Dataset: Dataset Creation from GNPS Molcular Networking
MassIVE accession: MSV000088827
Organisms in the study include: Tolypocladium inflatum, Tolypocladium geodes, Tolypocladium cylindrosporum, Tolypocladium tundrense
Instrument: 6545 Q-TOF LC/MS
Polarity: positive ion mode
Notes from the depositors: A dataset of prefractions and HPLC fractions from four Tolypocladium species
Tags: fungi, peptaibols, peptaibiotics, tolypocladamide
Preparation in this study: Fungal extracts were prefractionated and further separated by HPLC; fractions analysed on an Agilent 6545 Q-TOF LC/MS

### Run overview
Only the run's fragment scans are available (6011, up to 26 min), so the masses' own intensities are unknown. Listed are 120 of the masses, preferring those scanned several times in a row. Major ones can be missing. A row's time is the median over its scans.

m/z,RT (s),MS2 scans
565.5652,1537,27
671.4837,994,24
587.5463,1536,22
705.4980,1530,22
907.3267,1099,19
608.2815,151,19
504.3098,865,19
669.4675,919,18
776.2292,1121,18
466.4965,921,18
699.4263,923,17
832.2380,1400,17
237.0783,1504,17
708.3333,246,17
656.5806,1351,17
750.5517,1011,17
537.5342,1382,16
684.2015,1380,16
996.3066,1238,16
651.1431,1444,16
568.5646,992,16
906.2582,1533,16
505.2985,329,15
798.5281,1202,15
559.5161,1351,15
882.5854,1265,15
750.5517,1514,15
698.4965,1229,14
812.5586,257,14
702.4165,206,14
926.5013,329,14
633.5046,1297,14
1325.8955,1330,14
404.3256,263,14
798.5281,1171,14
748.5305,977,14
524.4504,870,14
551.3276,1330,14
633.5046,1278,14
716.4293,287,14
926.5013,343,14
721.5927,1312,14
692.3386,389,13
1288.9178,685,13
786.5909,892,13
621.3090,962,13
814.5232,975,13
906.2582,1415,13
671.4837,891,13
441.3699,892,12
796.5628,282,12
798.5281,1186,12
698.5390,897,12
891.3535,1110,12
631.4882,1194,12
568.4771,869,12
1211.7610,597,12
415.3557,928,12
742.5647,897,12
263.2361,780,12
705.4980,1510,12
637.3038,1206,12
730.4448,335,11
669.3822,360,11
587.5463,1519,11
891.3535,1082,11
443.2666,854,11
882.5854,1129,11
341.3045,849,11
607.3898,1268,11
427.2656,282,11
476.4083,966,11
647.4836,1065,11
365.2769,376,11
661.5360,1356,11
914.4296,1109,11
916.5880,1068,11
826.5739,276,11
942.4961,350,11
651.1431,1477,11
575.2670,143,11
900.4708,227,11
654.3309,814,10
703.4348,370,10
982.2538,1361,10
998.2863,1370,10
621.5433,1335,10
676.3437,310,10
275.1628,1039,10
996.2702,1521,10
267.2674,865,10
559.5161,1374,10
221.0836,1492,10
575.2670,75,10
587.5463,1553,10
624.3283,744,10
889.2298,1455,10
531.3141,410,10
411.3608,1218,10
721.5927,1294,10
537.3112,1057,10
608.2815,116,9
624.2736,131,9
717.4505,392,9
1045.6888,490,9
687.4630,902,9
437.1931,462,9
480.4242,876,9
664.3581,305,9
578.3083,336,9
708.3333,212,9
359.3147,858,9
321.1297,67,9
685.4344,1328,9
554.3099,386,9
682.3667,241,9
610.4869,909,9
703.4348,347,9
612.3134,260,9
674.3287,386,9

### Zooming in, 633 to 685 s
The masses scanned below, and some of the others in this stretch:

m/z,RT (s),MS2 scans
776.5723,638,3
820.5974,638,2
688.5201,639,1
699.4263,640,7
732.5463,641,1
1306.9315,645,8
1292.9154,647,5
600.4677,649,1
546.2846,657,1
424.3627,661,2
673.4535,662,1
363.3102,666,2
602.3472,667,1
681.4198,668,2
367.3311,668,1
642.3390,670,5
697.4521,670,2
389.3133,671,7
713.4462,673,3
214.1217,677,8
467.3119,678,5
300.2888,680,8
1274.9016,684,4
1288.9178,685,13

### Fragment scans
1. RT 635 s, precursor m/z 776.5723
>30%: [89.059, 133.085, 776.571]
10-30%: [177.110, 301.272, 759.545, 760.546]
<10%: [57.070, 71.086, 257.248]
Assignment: Tentatively CCCCCCCCCCCCOCCOCCOCCOCCOCCOCCOCCOCCOCCOCCOCCOCCOCCO or a related isomer (C38H78O14, [M+NH4]+). A better scan would help confirm this. Confidence 0.64.
Assigned peaks: 776.571 = precursor | 759.545 = C38H79O14+ (NH3 lost) | 301.272 = C18H37O3+ | 257.248 = C16H33O2+ | 89.059 = C4H9O2+ | 71.086 = C5H11+ | 57.070 = C4H9+

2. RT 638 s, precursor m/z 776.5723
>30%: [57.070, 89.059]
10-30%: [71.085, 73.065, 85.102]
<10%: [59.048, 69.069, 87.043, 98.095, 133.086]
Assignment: Likely formula C38H78O14 ([M+NH4]+, ion C38H82NO14+). Confidence 0.91. Class: Organooxygen compounds.
Assigned peaks: 133.086 = C6H13O3+ | 89.059 = C4H9O2+ | 87.043 = C4H7O2+ | 85.102 = C6H13+ | 73.065 = C4H9O+ | 71.085 = C5H11+ | 69.069 = C5H9+ | 57.070 = C4H9+
Ranked candidates for C38H78O14 [M+NH4]+: 0.47 CCCCCCCCCCCCOCCOCCOCCOCCOCCOCCOCCOCCOCCOCCOCCOCCOCCO | 0.53 not listed

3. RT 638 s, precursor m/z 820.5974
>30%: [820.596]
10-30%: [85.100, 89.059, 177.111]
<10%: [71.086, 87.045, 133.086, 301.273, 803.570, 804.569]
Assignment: Likely formula C40H82O15 ([M+NH4]+, ion C40H86NO15+). Confidence 0.74. Class: Organooxygen compounds.
Assigned peaks: 820.596 = precursor | 804.569 = C39H82NO15+ (CH4 lost) | 803.570 = C40H83O15+ (NH3 lost) | 301.273 = C18H37O3+ | 133.086 = C6H13O3+ | 89.059 = C4H9O2+ | 71.086 = C5H11+
Ranked candidates for C40H82O15 [M+NH4]+: 0.38 CCCCCCCCCCCCOCCOCCOCCOCCOCCOCCOCCOCCOCCOCCOCCOCCOCCOCCO | 0.18 CCCCCCOCCOCCOCCOCCOCCOCCOCCOCCOCCOCCOCCOCCOCCOCCOCCCCCC | 0.44 not listed

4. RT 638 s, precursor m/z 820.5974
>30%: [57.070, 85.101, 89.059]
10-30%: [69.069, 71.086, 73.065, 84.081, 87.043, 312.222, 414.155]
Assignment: Ion formula probably C40H86NO15+. Confidence 0.58.
Assigned peaks: 89.059 = C4H9O2+ | 87.043 = C4H7O2+ | 85.101 = C6H13+ | 73.065 = C4H9O+ | 71.086 = C5H11+ | 69.069 = C5H9+ | 57.070 = C4H9+

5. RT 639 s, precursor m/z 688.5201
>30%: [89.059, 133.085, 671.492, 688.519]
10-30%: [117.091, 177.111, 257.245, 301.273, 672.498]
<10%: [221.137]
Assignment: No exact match. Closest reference: Polidocanol, CCCCCCCCCCCCOCCOCCOCCOCCOCCOCCOCCOCCOCCO ([M+NH4]+ 600.4681), shifted by +88.0524 (+C4H8O2). Likely C34H70O12, observed as [M+NH4]+. The link is tentative.
Assigned peaks: 688.519 = precursor | 671.492 = C34H71O12+ (NH3 lost) | 301.273 = C18H37O3+ | 221.137 = C10H21O5+ | 177.111 = C8H17O4+ | 133.085 = C6H13O3+ | 117.091 = C6H13O2+ | 89.059 = C4H9O2+

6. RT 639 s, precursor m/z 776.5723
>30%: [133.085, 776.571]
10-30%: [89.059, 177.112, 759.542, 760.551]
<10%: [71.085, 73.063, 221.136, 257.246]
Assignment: Tentatively CCCCCCCCCCCCOCCOCCOCCOCCOCCOCCOCCOCCOCCOCCOCCOCCOCCO or a related isomer (C38H78O14, [M+NH4]+). Confidence 0.51. Class: Organooxygen compounds.
Assigned peaks: 776.571 = precursor | 759.542 = C38H79O14+ (NH3 lost) | 257.246 = C16H33O2+ | 177.112 = C8H17O4+ | 133.085 = C6H13O3+ | 89.059 = C4H9O2+ | 71.085 = C5H11+
Ranked candidates for C38H78O14 [M+NH4]+: 0.37 CCCCCCCCCCCCOCCOCCOCCOCCOCCOCCOCCOCCOCCOCCOCCOCCOCCO | 0.63 not listed

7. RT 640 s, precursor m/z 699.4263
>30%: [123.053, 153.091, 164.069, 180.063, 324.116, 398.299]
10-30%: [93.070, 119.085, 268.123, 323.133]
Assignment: Small ions: 119.085 C9H11+, 93.070 C7H9+.

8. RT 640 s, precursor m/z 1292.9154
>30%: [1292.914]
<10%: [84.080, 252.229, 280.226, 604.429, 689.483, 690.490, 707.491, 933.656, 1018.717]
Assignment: Ion formula C66H122N11O14+; adduct and structure open. Confidence 0.98. Class: Peptidomimetics.
Assigned peaks: 1292.914 = precursor | 280.226 = C17H30NO2+ | 84.080 = C5H10N+

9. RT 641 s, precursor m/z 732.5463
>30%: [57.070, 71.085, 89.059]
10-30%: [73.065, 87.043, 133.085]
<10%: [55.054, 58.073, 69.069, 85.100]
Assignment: Tentatively CCCCCCCCCCCCOCCOCCOCCOCCOCCOCCOCCOCCOCCOCCOCCOCCO or a related isomer (C36H74O13, [M+NH4]+). Confidence 0.53. Class: Organooxygen compounds.
Assigned peaks: 133.085 = C6H13O3+ | 89.059 = C4H9O2+ | 87.043 = C4H7O2+ | 85.100 = C6H13+ | 73.065 = C4H9O+ | 71.085 = C5H11+ | 69.069 = C5H9+ | 57.070 = C4H9+ | 55.054 = C4H7+

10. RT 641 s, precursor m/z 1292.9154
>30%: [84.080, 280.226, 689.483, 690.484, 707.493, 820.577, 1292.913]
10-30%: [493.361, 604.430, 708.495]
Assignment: Ion formula C66H122N11O14+; adduct and structure open.

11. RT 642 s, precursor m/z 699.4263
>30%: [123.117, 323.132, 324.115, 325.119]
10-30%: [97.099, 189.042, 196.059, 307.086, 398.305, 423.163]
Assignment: Small ions: 123.117 C9H15+.

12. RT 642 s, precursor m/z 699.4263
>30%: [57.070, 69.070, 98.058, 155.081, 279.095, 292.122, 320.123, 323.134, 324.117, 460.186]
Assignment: Small ions: 69.070 C5H9+, 57.070 C4H9+.

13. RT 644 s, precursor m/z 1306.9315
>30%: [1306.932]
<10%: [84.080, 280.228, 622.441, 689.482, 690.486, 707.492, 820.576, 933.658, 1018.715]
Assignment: Small ions: 84.080 C5H10N+.

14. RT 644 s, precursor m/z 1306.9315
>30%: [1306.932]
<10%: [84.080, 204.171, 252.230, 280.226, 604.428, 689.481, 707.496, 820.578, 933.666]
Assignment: Small ions: 84.080 C5H10N+.

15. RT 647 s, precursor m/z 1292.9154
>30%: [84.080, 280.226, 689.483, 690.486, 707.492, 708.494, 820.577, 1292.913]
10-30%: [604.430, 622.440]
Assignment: Ion formula C66H122N11O14+; adduct and structure open.

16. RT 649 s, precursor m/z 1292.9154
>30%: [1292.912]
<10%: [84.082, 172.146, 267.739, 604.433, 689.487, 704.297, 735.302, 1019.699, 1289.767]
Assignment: Ion formula C66H122N11O14+; adduct and structure open. A better scan would help confirm this.

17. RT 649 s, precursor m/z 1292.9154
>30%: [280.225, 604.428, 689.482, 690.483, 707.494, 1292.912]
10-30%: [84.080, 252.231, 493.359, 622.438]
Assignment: Ion formula C66H122N11O14+; adduct and structure open.

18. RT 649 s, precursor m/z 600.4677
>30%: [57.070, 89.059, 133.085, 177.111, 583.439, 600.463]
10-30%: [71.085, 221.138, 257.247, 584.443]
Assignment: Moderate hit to Polidocanol, C(COCCOCCOCCOCCOCCOCCOCCOCCCCCCCCCCCC)OCCO; C30H62O10 as [M+NH4]+. The formula is firmer than the structure. Branching and double-bond position are not determined by this spectrum. (Organic oxygen compounds > Organooxygen compounds).
Assigned peaks: 600.463 = precursor | 583.439 = C30H63O10+ (NH3 lost) | 257.247 = C16H33O2+ | 221.138 = C10H21O5+ | 177.111 = C8H17O4+ | 133.085 = C6H13O3+ | 89.059 = C4H9O2+ | 71.085 = C5H11+ | 57.070 = C4H9+

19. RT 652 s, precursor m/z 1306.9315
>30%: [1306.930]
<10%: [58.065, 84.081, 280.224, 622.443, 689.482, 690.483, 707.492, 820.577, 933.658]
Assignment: Small ions: 84.081 C5H10N+, 58.065 C3H8N+.

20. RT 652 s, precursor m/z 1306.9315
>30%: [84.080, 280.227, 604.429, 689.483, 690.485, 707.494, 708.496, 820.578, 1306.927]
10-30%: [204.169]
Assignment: Small ions: 84.080 C5H10N+.

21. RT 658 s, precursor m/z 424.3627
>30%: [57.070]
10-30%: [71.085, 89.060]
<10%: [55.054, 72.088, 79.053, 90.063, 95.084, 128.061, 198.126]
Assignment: Likely Laureth-5, CCCCCCCCCCCCOCCOCCOCCOCCOCCO or a close isomer (C22H46O6, [M+NH4]+). Confidence 0.85. Class: Organooxygen compounds.
Assigned peaks: 71.085 = C5H11+ | 57.070 = C4H9+ | 55.054 = C4H7+
Ranked candidates for C22H46O6 [M+NH4]+: 0.33 Laureth-5, CCCCCCCCCCCCOCCOCCOCCOCCOCCO | 0.05 CCCCCCCCC(C)CCOCCOCCOCCOCCOCCO | 0.04 CCCCCCC(C)CCCCOCCOCCOCCOCCOCCO | 0.04 CCCCCC(C)CCCCCOCCOCCOCCOCCOCCO | 0.54 not listed

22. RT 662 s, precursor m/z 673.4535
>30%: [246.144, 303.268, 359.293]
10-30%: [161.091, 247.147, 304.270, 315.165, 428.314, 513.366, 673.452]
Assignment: Ion formula probably C37H61N4O7+. Confidence 0.61.
Assigned peaks: 673.452 = precursor | 428.314 = C27H42NO3+ | 359.293 = C24H39O2+ | 315.165 = C13H23N4O5+ | 303.268 = C21H35O+ | 246.144 = C10H20N3O4+ | 161.091 = C6H13N2O3+

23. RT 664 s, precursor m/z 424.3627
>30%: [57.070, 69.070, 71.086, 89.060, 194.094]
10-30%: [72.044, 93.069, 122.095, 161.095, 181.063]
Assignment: Ion formula probably C22H50NO6+. Confidence 0.57.
Assigned peaks: 161.095 = C11H13O+ | 93.069 = C7H9+ | 71.086 = C5H11+ | 69.070 = C5H9+ | 57.070 = C4H9+

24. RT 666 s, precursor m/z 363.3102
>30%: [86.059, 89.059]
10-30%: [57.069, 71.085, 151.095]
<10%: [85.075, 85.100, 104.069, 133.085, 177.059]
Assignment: Tentatively 3,6,9,12-Tetraoxatetracosan-1-ol, CCCCCCCCCCCCOCCOCCOCCOCCO or a related isomer (C20H42O5, [M+H]+). A better scan would help confirm this. Confidence 0.69.
Assigned peaks: 151.095 = C6H15O4+ | 71.085 = C5H11+ | 57.069 = C4H9+
Ranked candidates for C20H42O5 [M+H]+: 0.19 3,6,9,12-Tetraoxatetracosan-1-ol, CCCCCCCCCCCCOCCOCCOCCOCCO | 0.81 not listed

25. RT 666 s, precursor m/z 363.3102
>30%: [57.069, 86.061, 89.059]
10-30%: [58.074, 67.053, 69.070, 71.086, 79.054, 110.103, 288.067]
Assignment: Likely 3,6,9,12-Tetraoxatetracosan-1-ol, CCCCCCCCCCCCOCCOCCOCCOCCO or a close isomer (C20H42O5, [M+H]+). Confidence 0.74.
Assigned peaks: 79.054 = C6H7+ | 71.086 = C5H11+ | 69.070 = C5H9+ | 57.069 = C4H9+
Ranked candidates for C20H42O5 [M+H]+: 0.42 3,6,9,12-Tetraoxatetracosan-1-ol, CCCCCCCCCCCCOCCOCCOCCOCCO | 0.03 2-[2-[2-(2-hydroxyethoxy)tetradecan-4-yloxy]ethoxy]ethanol, CCCCCCCCCCC(CC(C)OCCO)OCCOCCO | 0.55 not listed

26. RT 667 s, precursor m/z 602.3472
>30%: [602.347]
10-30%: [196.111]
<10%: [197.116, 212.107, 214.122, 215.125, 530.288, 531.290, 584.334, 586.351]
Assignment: Not annotated.

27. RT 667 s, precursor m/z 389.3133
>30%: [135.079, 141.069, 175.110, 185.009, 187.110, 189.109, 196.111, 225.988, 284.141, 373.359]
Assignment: Ion formula probably C22H42N2NaO2+. This ion alone may not settle the call. Some main peaks are unassigned, so the spectrum may be mixed.

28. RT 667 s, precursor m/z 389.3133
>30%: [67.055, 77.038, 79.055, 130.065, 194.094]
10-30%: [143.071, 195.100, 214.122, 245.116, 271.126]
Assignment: Ion formula probably C22H42N2NaO2+. This ion alone may not settle the call. Confidence 0.72.
Assigned peaks: 130.065 = C9H8N+ | 77.038 = C6H5+ | 67.055 = C5H7+

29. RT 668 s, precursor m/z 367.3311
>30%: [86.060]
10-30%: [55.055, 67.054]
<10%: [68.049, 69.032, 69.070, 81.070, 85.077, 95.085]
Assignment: Likely formula C22H42N2O2 ([M+H]+, ion C22H43N2O2+). Confidence 0.74.
Assigned peaks: 95.085 = C7H11+ | 86.060 = C4H8NO+ | 85.077 = C4H9N2+ | 69.070 = C5H9+ | 69.032 = C4H5O+ | 68.049 = C4H6N+ | 67.054 = C5H7+ | 55.055 = C4H7+
Ranked candidates for C22H42N2O2 [M+H]+: 0.37 N-(4-amino-4-oxobutyl)octadec-9-enamide, CCCCCCCCC=CCCCCCCCC(=O)NCCCC(N)=O | 0.06 N-(2-acetamidoethyl)octadec-9-enamide, CCCCCCCCC=CCCCCCCCC(=O)NCCNC(C)=O | 0.57 not listed

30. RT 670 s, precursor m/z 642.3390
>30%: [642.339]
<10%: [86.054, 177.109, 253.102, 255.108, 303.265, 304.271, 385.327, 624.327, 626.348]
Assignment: Neutral losses: H2O to 624.327.

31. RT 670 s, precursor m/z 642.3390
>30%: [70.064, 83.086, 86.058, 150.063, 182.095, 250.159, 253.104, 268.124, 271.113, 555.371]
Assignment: Small ions: 83.086 C6H11+, 70.064 C4H8N+.

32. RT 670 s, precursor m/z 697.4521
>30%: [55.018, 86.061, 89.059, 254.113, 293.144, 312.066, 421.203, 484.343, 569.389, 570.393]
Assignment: Small ions: 89.059 C4H9O2+, 86.061 C4H8NO+, 55.018 C3H3O+.

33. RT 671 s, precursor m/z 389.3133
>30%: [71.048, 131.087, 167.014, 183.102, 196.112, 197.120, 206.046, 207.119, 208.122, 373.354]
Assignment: Comes out with scan 29, and together they fit one molecule, C22H42N2O2, as [M+H]+ there and [M+Na]+ here. So this ion is probably C22H42N2NaO2+.

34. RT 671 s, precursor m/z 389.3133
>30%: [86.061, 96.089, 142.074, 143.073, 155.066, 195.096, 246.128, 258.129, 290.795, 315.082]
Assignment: Appears at about the same time as scan 29, and the two masses fit one molecule, C22H42N2O2, as [M+H]+ there and [M+Na]+ here. So this ion is probably C22H42N2NaO2+.

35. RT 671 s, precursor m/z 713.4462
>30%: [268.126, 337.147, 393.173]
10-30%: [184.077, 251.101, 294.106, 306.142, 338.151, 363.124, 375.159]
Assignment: Unknown.

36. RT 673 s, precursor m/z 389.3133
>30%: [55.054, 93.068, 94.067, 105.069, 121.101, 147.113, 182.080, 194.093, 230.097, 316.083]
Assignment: Comes out with scan 29, and the two masses fit one molecule, C22H42N2O2, as [M+H]+ there and [M+Na]+ here. The ion is then C22H42N2NaO2+.
Assigned peaks: 121.101 = C9H13+ | 105.069 = C8H9+ | 55.054 = C4H7+

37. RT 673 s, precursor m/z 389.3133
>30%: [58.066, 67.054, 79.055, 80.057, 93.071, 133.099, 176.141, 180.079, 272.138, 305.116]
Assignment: Elutes with scan 29, and together they fit one molecule, C22H42N2O2, as [M+H]+ there and [M+Na]+ here. That would make the ion C22H42N2NaO2+.

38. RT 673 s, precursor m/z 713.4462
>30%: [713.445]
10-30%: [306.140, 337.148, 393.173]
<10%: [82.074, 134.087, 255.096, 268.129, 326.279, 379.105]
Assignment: No annotation.

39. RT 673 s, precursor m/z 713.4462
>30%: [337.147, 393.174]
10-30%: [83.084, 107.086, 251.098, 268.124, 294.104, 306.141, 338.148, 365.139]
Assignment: Small ions: 107.086 C8H11+.

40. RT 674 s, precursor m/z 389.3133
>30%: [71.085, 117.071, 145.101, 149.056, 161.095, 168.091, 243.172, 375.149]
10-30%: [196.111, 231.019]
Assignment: Comes out with scan 29, and the two masses fit one molecule, C22H42N2O2, as [M+H]+ there and [M+Na]+ here. From this scan alone: Small ions: 145.101 C11H13+, 71.085 C5H11+.

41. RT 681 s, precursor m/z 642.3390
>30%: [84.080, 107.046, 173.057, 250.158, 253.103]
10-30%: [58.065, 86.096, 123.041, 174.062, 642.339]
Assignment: Small ions: 86.096 C5H12N+, 84.080 C5H10N+, 58.065 C3H8N+.

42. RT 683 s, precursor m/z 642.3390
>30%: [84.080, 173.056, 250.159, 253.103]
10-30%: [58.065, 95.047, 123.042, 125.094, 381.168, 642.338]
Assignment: Small ions: 84.080 C5H10N+, 58.065 C3H8N+.

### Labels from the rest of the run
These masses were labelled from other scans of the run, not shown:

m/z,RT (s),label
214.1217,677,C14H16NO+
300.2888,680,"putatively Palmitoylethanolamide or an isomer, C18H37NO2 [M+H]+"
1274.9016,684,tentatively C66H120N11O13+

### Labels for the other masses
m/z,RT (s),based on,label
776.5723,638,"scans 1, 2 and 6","tentatively CCCCCCCCCCCCOCCOCCOCCOCCOCCOCCOCCOCCOCCOCCOCCOCCOCCO or an isomer, C38H78O14 [M+NH4]+, usually a lab contaminant"
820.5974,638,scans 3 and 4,probably C40H82O15 [M+NH4]+
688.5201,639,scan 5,probably C34H70O12 [M+NH4]+
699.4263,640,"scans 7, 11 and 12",unknown
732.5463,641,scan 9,"tentatively CCCCCCCCCCCCOCCOCCOCCOCCOCCOCCOCCOCCOCCOCCOCCOCCO or an isomer, C36H74O13 [M+NH4]+, usually a lab contaminant"
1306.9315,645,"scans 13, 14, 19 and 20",unknown
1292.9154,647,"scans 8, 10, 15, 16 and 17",C66H122N11O14+
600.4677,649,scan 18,"tentatively Polidocanol or an isomer, C30H62O10 [M+NH4]+, usually a lab contaminant"
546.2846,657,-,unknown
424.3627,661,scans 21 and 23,"likely Laureth-5 or an isomer, C22H46O6 [M+NH4]+, usually a lab contaminant"
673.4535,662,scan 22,tentatively C37H61N4O7+
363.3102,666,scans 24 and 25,"likely 3,6,9,12-Tetraoxatetracosan-1-ol or an isomer, C20H42O5 [M+H]+, usually a lab contaminant"
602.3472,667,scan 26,unknown
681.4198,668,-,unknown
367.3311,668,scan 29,probably C22H42N2O2 [M+H]+
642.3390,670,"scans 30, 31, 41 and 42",unknown
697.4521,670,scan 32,unknown
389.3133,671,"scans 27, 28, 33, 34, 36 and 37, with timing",probably [M+Na]+ of the molecule that gives 367.3311 (C22H42N2O2)
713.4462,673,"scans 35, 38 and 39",unknown
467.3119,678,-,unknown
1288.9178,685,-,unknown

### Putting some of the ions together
- At 668 s, 2 masses probably come from one molecule, C22H42N2O2: 367.3311 [M+H]+ and 389.3133 [M+Na]+.